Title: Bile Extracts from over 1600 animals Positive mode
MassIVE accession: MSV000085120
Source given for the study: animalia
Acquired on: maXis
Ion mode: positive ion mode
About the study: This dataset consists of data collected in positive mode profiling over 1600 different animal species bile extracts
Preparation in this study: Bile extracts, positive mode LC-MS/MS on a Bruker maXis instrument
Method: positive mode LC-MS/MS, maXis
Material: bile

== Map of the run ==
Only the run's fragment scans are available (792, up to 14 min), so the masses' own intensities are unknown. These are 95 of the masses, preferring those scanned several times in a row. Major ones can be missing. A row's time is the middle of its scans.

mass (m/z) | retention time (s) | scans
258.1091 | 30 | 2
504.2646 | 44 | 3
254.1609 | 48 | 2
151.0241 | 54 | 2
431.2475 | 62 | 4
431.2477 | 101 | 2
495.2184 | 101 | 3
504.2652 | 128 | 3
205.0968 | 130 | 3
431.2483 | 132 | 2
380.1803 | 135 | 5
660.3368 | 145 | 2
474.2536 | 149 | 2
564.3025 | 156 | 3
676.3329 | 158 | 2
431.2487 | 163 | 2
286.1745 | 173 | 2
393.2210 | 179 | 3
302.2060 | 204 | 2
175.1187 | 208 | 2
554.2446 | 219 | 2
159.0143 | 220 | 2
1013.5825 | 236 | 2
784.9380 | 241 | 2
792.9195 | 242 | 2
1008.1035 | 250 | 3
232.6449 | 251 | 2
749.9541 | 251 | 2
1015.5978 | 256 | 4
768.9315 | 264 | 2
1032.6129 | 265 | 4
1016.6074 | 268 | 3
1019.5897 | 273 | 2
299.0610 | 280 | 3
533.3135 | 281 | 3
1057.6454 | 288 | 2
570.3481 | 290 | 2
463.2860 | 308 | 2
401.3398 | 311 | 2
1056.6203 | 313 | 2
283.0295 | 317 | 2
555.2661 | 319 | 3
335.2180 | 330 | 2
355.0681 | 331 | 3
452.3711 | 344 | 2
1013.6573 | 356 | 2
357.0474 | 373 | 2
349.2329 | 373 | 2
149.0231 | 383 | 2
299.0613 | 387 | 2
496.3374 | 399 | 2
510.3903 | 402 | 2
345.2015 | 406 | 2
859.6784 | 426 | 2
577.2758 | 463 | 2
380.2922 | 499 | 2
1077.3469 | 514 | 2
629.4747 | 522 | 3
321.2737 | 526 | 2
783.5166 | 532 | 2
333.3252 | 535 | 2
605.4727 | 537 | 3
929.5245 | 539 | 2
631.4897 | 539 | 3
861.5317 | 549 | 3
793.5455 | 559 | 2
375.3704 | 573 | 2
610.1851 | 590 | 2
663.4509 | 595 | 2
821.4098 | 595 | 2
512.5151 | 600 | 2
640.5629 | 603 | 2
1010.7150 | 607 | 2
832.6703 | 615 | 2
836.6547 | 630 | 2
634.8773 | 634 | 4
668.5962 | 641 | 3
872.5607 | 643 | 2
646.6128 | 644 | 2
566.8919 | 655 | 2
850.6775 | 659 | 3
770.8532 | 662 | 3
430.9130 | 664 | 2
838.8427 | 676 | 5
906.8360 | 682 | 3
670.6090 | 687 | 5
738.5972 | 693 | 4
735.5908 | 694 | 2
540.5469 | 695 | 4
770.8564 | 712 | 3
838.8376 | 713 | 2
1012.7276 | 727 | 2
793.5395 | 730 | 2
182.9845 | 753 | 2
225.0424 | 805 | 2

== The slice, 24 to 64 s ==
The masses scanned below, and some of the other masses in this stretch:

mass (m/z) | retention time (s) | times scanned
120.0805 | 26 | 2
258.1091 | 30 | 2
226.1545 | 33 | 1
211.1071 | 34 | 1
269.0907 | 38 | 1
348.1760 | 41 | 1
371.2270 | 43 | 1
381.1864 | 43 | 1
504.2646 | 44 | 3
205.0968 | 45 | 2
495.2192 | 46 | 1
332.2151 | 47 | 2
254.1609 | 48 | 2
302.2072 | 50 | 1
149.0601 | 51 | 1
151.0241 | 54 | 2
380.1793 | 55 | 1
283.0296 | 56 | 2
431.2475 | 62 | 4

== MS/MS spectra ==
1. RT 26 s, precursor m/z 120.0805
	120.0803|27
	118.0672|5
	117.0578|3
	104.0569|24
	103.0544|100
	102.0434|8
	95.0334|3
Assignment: Best ion formula, uncertain: C8H10N+. This scan alone may not settle the call.
Assigned peaks:
  120.0803: C8H10N+ precursor
  103.0544: C8H7+ (NH3 lost)

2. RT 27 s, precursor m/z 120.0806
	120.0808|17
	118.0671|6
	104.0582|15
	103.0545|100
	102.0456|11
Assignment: The ion is C8H10N+.
Assigned peaks:
  120.0808: C8H10N+ precursor
  103.0545: C8H7+ (NH3 lost)

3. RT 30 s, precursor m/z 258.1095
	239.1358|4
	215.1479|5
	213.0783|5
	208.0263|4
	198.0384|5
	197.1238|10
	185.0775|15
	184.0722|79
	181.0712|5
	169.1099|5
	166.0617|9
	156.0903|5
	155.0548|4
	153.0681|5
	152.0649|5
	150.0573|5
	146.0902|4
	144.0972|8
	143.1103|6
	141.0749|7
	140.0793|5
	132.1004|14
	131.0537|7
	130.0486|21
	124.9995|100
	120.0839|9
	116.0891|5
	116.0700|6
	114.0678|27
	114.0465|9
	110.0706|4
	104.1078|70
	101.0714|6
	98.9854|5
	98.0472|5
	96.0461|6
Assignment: The ion is C8H21NO6P+. Likely class: Glycerophospholipids.
Assigned peaks:
  184.0722: C5H15NO4P+ (C3H6O2 lost)
  166.0617: C5H13NO3P+ (C3H8O3 lost)
  153.0681: C5H14O3P+
  132.1004: C6H14NO2+
  130.0486: C5H8NO3+
  124.9995: C2H6O4P+
  104.1078: C5H14NO+
  98.9854: H4O4P+

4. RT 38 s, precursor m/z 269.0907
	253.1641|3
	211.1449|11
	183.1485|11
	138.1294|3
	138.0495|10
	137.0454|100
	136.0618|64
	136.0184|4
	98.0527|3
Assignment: [M+H]+ of C10H12N4O5, probably Inosine, O=c1nc[nH]c2c1ncn2C1OC(CO)C(O)C1O. Likely class: Purine nucleosides.
Candidates for C10H12N4O5 [M+H]+, with the chance of each:
  0.86 Inosine, O=c1nc[nH]c2c1ncn2C1OC(CO)C(O)C1O
  0.14 none of these
Assigned peaks:
  137.0454: C5H5N4O+

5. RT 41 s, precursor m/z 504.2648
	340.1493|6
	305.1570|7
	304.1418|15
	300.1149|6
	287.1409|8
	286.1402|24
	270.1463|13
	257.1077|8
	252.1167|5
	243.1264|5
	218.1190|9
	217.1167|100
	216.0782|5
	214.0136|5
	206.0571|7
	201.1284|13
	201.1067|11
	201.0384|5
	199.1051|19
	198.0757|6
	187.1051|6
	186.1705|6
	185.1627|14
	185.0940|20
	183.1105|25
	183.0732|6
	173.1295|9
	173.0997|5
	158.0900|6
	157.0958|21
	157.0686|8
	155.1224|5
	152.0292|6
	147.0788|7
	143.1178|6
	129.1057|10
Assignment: Tentatively CCC(C)C(N)C(=O)NC(CO)C(=O)NC(CO)C(=O)N1CCCC1C(=O)NC(C(=O)O)C(C)O or a related isomer (C21H37N5O9, [M+H]+). Likely class: Polypeptides.
Candidates for C21H37N5O9 [M+H]+, with the chance of each:
  0.11 CCC(C)C(N)C(=O)NC(CO)C(=O)NC(CO)C(=O)N1CCCC1C(=O)NC(C(=O)O)C(C)O
  0.04 CC(C)C(NC(=O)C(N)C(C)O)C(=O)NC(CO)C(=O)N1CCCC1C(=O)NC(C(=O)O)C(C)O (in silico)
  0.03 CC(C)C(N)C(=O)NC(C(=O)NC(CO)C(=O)N1CCCC1C(=O)NC(C(=O)O)C(C)O)C(C)O (in silico)
  0.82 none of these
Assigned peaks:
  340.1493: C15H22N3O6+
  305.1570: C14H25O7+
  300.1149: C7H18N5O8+
  286.1402: C12H20N3O5+
  252.1167: C8H18N3O6+
  217.1167: C9H17N2O4+
  201.1284: C14H17O+
  186.1705: C8H20N5+
  173.1295: C8H17N2O2+
  157.0958: C7H13N2O2+
  143.1178: C7H15N2O+

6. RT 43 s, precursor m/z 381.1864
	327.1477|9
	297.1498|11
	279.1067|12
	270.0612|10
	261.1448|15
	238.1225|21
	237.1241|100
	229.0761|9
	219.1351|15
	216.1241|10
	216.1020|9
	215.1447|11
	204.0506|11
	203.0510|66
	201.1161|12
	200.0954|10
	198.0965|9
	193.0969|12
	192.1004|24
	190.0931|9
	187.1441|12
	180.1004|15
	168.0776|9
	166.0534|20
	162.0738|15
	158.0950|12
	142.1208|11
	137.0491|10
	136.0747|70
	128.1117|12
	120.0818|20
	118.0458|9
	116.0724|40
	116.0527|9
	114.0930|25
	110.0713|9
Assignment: Best ion formula, uncertain: C15H29N2O9+. This spectrum alone may not be enough to confirm it.
Assigned peaks:
  279.1067: C11H19O8+
  261.1448: C11H21N2O5+
  237.1241: C12H17N2O3+
  219.1351: C9H19N2O4+
  216.1241: C10H18NO4+
  216.1020: C13H14NO2+
  204.0506: C7H10NO6+
  203.0510: C3H11N2O8+
  198.0965: C6H16NO6+
  193.0969: C10H13N2O2+
  192.1004: C11H14NO2+
  187.1441: C9H19N2O2+
  180.1004: C10H14NO2+
  158.0950: C11H12N+
  142.1208: C8H16NO+
  136.0747: C8H10NO+
  120.0818: C8H10N+

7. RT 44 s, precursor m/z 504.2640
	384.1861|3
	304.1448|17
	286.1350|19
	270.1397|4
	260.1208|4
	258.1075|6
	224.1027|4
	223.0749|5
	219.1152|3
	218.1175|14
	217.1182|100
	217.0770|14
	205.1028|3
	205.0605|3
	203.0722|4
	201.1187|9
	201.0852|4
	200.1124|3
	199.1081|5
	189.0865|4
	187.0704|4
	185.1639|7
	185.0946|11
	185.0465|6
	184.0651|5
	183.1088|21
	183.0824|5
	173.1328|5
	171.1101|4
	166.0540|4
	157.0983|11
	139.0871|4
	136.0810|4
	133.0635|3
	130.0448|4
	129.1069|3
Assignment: Tentatively CCC(C)C(N)C(=O)NC(CO)C(=O)NC(CO)C(=O)N1CCCC1C(=O)NC(C(=O)O)C(C)O or a related isomer (C21H37N5O9, [M+H]+). Likely class: Polypeptides.
Candidates for C21H37N5O9 [M+H]+, with the chance of each:
  0.11 CCC(C)C(N)C(=O)NC(CO)C(=O)NC(CO)C(=O)N1CCCC1C(=O)NC(C(=O)O)C(C)O
  0.04 CC(C)C(NC(=O)C(N)C(C)O)C(=O)NC(CO)C(=O)N1CCCC1C(=O)NC(C(=O)O)C(C)O (in silico)
  0.03 CC(C)C(N)C(=O)NC(C(=O)NC(CO)C(=O)N1CCCC1C(=O)NC(C(=O)O)C(C)O)C(C)O (in silico)
  0.82 none of these
Assigned peaks:
  304.1448: C7H22N5O8+
  286.1350: C7H20N5O7+
  270.1397: C7H20N5O6+
  258.1075: C10H16N3O5+
  224.1027: C10H14N3O3+
  223.0749: C15H11O2+
  218.1175: C13H16NO2+
  217.1182: C9H17N2O4+
  199.1081: C9H15N2O3+
  187.0704: C7H11N2O4+
  185.1639: C10H21N2O+
  185.0946: C13H13O+
  183.1088: C4H15N4O4+
  173.1328: C13H17+
  157.0983: C7H13N2O2+

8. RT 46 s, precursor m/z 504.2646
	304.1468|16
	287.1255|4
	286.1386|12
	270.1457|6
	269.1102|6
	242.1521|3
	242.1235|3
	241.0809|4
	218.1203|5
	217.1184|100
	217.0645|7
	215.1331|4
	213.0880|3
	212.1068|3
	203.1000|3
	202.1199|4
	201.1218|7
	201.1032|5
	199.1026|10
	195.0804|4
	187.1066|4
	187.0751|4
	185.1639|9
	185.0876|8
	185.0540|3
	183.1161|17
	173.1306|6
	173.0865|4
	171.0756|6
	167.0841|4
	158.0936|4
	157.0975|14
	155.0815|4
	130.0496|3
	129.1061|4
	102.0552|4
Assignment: Tentatively CCC(C)C(N)C(=O)NC(CO)C(=O)NC(CO)C(=O)N1CCCC1C(=O)NC(C(=O)O)C(C)O or a related isomer (C21H37N5O9, [M+H]+). Likely class: Polypeptides.
Candidates for C21H37N5O9 [M+H]+, with the chance of each:
  0.11 CCC(C)C(N)C(=O)NC(CO)C(=O)NC(CO)C(=O)N1CCCC1C(=O)NC(C(=O)O)C(C)O
  0.04 CC(C)C(NC(=O)C(N)C(C)O)C(=O)NC(CO)C(=O)N1CCCC1C(=O)NC(C(=O)O)C(C)O (in silico)
  0.03 CC(C)C(N)C(=O)NC(C(=O)NC(CO)C(=O)N1CCCC1C(=O)NC(C(=O)O)C(C)O)C(C)O (in silico)
  0.82 none of these
Assigned peaks:
  287.1255: C12H19N2O6+
  286.1386: C12H20N3O5+
  217.1184: C9H17N2O4+
  201.1218: C9H17N2O3+
  201.1032: C12H13N2O+
  199.1026: C4H15N4O5+
  187.0751: C12H11O2+
  185.1639: C10H21N2O+
  183.1161: C14H15+
  173.1306: C13H17+
  171.0756: C7H11N2O3+
  167.0841: C13H11+
  157.0975: C7H13N2O2+
  102.0552: C4H8NO2+

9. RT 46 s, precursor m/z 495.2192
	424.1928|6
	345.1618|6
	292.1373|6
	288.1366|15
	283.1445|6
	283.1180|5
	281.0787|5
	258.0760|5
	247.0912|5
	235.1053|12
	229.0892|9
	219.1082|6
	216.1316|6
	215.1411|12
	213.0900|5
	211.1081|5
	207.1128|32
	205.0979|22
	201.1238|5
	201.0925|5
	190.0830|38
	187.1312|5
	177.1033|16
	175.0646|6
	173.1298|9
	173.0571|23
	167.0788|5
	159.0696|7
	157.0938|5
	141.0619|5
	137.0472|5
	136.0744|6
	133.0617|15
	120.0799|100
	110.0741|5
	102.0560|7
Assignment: Best ion formula, uncertain: C24H32N4NaO6+. This ion alone may not settle the call.
Assigned peaks:
  345.1618: C22H21N2O2+
  258.0760: C14H12NO4+
  229.0892: C6H14N4NaO4+
  201.0925: C13H13O2+
  187.1312: C10H19O3+
  177.1033: C10H13N2O+
  173.0571: C9H10NaO2+
  167.0788: C6H12N2NaO2+
  157.0938: C5H14N2NaO2+
  120.0799: C8H10N+
  102.0560: C4H8NO2+

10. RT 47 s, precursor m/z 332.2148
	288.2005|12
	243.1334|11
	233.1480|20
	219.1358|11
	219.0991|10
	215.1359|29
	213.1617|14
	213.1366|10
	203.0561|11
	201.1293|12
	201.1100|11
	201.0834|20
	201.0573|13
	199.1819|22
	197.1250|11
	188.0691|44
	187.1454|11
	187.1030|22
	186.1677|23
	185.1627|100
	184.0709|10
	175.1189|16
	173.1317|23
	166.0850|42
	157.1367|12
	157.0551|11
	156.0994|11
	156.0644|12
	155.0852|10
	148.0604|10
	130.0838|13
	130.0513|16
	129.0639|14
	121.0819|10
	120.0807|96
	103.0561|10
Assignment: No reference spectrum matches. Formula: undetermined. Small ions: 155.0852 C12H11+, 120.0807 C8H10N+. Possible markers: 120.0807 (phenylalanine immonium).

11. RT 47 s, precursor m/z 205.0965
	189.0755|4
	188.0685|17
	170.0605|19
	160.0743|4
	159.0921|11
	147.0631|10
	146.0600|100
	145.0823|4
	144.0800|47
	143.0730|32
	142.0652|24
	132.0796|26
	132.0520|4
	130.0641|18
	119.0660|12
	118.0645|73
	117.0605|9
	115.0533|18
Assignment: Tryptophan, C11H12N2O2, [M+H]+, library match (level 2). SMILES NC(Cc1c[nH]c2ccccc12)C(=O)O.
Assigned peaks:
  188.0685: C11H10NO2+ (NH3 lost)
  170.0605: C11H8NO+ (H2O + NH3 lost)
  159.0921: C10H11N2+ tryptophan immonium
  146.0600: C9H8NO+ (C2H5NO lost)
  144.0800: C10H10N+ (CH3NO2 lost)
  142.0652: C10H8N+ (CH5NO2 lost)
  132.0796: C9H10N+ (C2H3NO2 lost)
  130.0641: C9H8N+ indolylmethyl (quinolinium)
  118.0645: C8H8N+ (C3H5NO2 lost)
  115.0533: C9H7+ (C2H6N2O2 lost)

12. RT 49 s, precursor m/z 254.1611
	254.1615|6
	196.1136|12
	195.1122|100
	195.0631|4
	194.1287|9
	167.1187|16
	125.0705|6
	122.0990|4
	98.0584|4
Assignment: Tentatively Verpacamide A, NC(N)=NCCCC1NC(=O)C2CCCN2C1=O or a related isomer (C11H19N5O2, [M+H]+). Likely class: Carboxylic acids and derivatives.
Assigned peaks:
  254.1615: C11H20N5O2+ precursor
  195.1122: C10H15N2O2+ (CH5N3 lost)
  194.1287: C10H16N3O+ (CH4N2O lost)
  167.1187: C9H15N2O+ (C2H5N3O lost)
  125.0705: C6H9N2O+

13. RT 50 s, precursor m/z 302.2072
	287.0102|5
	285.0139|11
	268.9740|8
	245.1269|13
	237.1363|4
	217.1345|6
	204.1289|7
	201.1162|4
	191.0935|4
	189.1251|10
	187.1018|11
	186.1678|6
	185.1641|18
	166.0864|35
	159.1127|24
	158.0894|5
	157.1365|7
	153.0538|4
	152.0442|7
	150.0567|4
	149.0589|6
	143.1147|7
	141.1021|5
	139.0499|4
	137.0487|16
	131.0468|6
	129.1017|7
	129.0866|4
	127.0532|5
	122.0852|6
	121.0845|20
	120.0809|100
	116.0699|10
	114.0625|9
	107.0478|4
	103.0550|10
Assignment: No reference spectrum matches. Ranked ion formulas (unconfirmed): C14H28N3O4+, score 0.21. Small ions: 120.0809 C8H10N+, 116.0699 C5H10NO2+. Possible markers: 120.0809 (phenylalanine immonium).

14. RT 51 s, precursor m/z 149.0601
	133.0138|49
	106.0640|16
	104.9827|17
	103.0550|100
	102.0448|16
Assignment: Best ion formula, uncertain: C9H9O2+.
Assigned peaks:
  103.0550: C8H7+ (CH2O2 lost)

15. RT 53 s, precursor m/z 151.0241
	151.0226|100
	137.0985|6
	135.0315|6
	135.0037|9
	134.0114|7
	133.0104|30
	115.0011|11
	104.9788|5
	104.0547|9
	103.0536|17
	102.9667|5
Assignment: Best ion formula, uncertain: C4H7O6+. This scan alone may not settle the call.

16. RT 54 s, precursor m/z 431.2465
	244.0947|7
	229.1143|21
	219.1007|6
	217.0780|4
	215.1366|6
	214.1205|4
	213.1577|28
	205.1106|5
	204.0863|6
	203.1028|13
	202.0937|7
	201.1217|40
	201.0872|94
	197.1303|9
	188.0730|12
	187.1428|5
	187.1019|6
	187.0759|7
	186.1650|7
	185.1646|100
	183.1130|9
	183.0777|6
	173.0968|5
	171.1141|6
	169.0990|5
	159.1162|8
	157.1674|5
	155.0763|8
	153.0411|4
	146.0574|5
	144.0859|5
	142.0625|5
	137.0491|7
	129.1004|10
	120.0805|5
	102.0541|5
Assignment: Best ion formula, uncertain: C19H35N4O7+. This spectrum alone may not be enough to confirm it.
Assigned peaks:
  229.1143: C5H17N4O6+
  219.1007: C13H15O3+
  215.1366: C10H19N2O3+
  213.1577: C11H21N2O2+
  204.0863: C8H14NO5+
  203.1028: C8H15N2O4+
  201.1217: C9H17N2O3+
  201.0872: C8H13N2O4+
  197.1303: C15H17+
  187.1428: C9H19N2O2+
  187.0759: C12H11O2+
  185.1646: C10H21N2O+
  183.1130: C9H15N2O2+
  173.0968: C12H13O+
  171.1141: C8H15N2O2+
  169.0990: C13H13+
  159.1162: C12H15+
  153.0411: C5H5N4O2+
  129.1004: C6H13N2O+
  120.0805: C8H10N+
  102.0541: C4H8NO2+

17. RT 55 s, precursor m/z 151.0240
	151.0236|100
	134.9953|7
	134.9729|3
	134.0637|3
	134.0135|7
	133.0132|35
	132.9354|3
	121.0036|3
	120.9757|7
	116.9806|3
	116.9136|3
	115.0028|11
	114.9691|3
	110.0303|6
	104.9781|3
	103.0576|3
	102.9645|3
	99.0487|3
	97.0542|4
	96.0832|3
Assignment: Best ion formula, uncertain: C4H7O6+. This scan alone may not settle the call.
Candidates for C4H6O6 [M+H]+, with the chance of each:
  0.07 4,5,6-trihydroxy-1,3-dioxan-2-one, O=C1OC(O)C(O)C(O)O1
  0.04 butanediperoxoic acid, O=C(CCC(=O)OO)OO
  0.04 4,4,5,5-tetrahydroxyoxolan-2-one, O=C1CC(O)(O)C(O)(O)O1
  0.03 4,5-dihydroxy-4-(hydroxymethyl)-1,3-dioxolan-2-one, O=C1OC(O)C(O)(CO)O1
  0.82 none of these
Assigned peaks:
  151.0236: C4H7O6+ precursor
  133.0132: C4H5O5+ (H2O lost)
  116.9806: C3HO5+
  115.0028: C4H3O4+ (2 H2O lost)

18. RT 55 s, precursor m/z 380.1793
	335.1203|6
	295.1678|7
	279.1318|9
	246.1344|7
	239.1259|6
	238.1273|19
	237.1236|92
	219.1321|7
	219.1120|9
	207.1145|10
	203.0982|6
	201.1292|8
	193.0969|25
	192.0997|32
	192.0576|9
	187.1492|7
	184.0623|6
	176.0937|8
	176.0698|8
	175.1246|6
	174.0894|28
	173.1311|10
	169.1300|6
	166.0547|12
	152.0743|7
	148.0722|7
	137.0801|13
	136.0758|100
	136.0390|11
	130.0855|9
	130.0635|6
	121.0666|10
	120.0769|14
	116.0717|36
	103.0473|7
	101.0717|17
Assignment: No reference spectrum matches. Ranked ion formulas (unconfirmed): C18H26N3O6+, score 0.16. Small ions: 116.0717 C5H10NO2+, 101.0717 C4H9N2O+.

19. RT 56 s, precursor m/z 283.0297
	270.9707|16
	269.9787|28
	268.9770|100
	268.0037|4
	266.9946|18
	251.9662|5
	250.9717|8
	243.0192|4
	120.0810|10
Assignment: Likely inorganic or metal-containing ion. This scan alone may not settle the call.

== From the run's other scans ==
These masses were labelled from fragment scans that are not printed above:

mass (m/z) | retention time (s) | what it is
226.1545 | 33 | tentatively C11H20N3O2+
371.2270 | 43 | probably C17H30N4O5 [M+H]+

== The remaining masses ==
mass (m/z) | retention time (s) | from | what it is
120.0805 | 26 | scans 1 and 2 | tentatively C8H10N+
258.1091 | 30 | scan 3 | C8H21NO6P+
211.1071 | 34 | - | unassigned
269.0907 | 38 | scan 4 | likely Inosine, C10H12N4O5 [M+H]+
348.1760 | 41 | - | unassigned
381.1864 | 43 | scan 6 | tentatively C15H29N2O9+
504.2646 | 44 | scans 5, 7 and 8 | tentatively CCC(C)C(N)C(=O)NC(CO)C(=O)NC(CO)C(=O)N1CCCC1C(=O)NC(C(=O)O)C(C)O or an isomer, C21H37N5O9 [M+H]+
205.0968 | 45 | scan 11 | putatively Tryptophan, C11H12N2O2 [M+H]+
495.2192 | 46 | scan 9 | tentatively C24H32N4NaO6+
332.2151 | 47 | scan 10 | unassigned
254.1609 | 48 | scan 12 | tentatively Verpacamide A or an isomer, C11H19N5O2 [M+H]+
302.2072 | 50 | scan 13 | unassigned
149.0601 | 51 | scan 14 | tentatively C9H9O2+
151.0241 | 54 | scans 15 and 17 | tentatively C4H7O6+
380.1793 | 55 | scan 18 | unassigned
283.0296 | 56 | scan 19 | probably an inorganic or metal-containing ion
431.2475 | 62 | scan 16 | tentatively C19H35N4O7+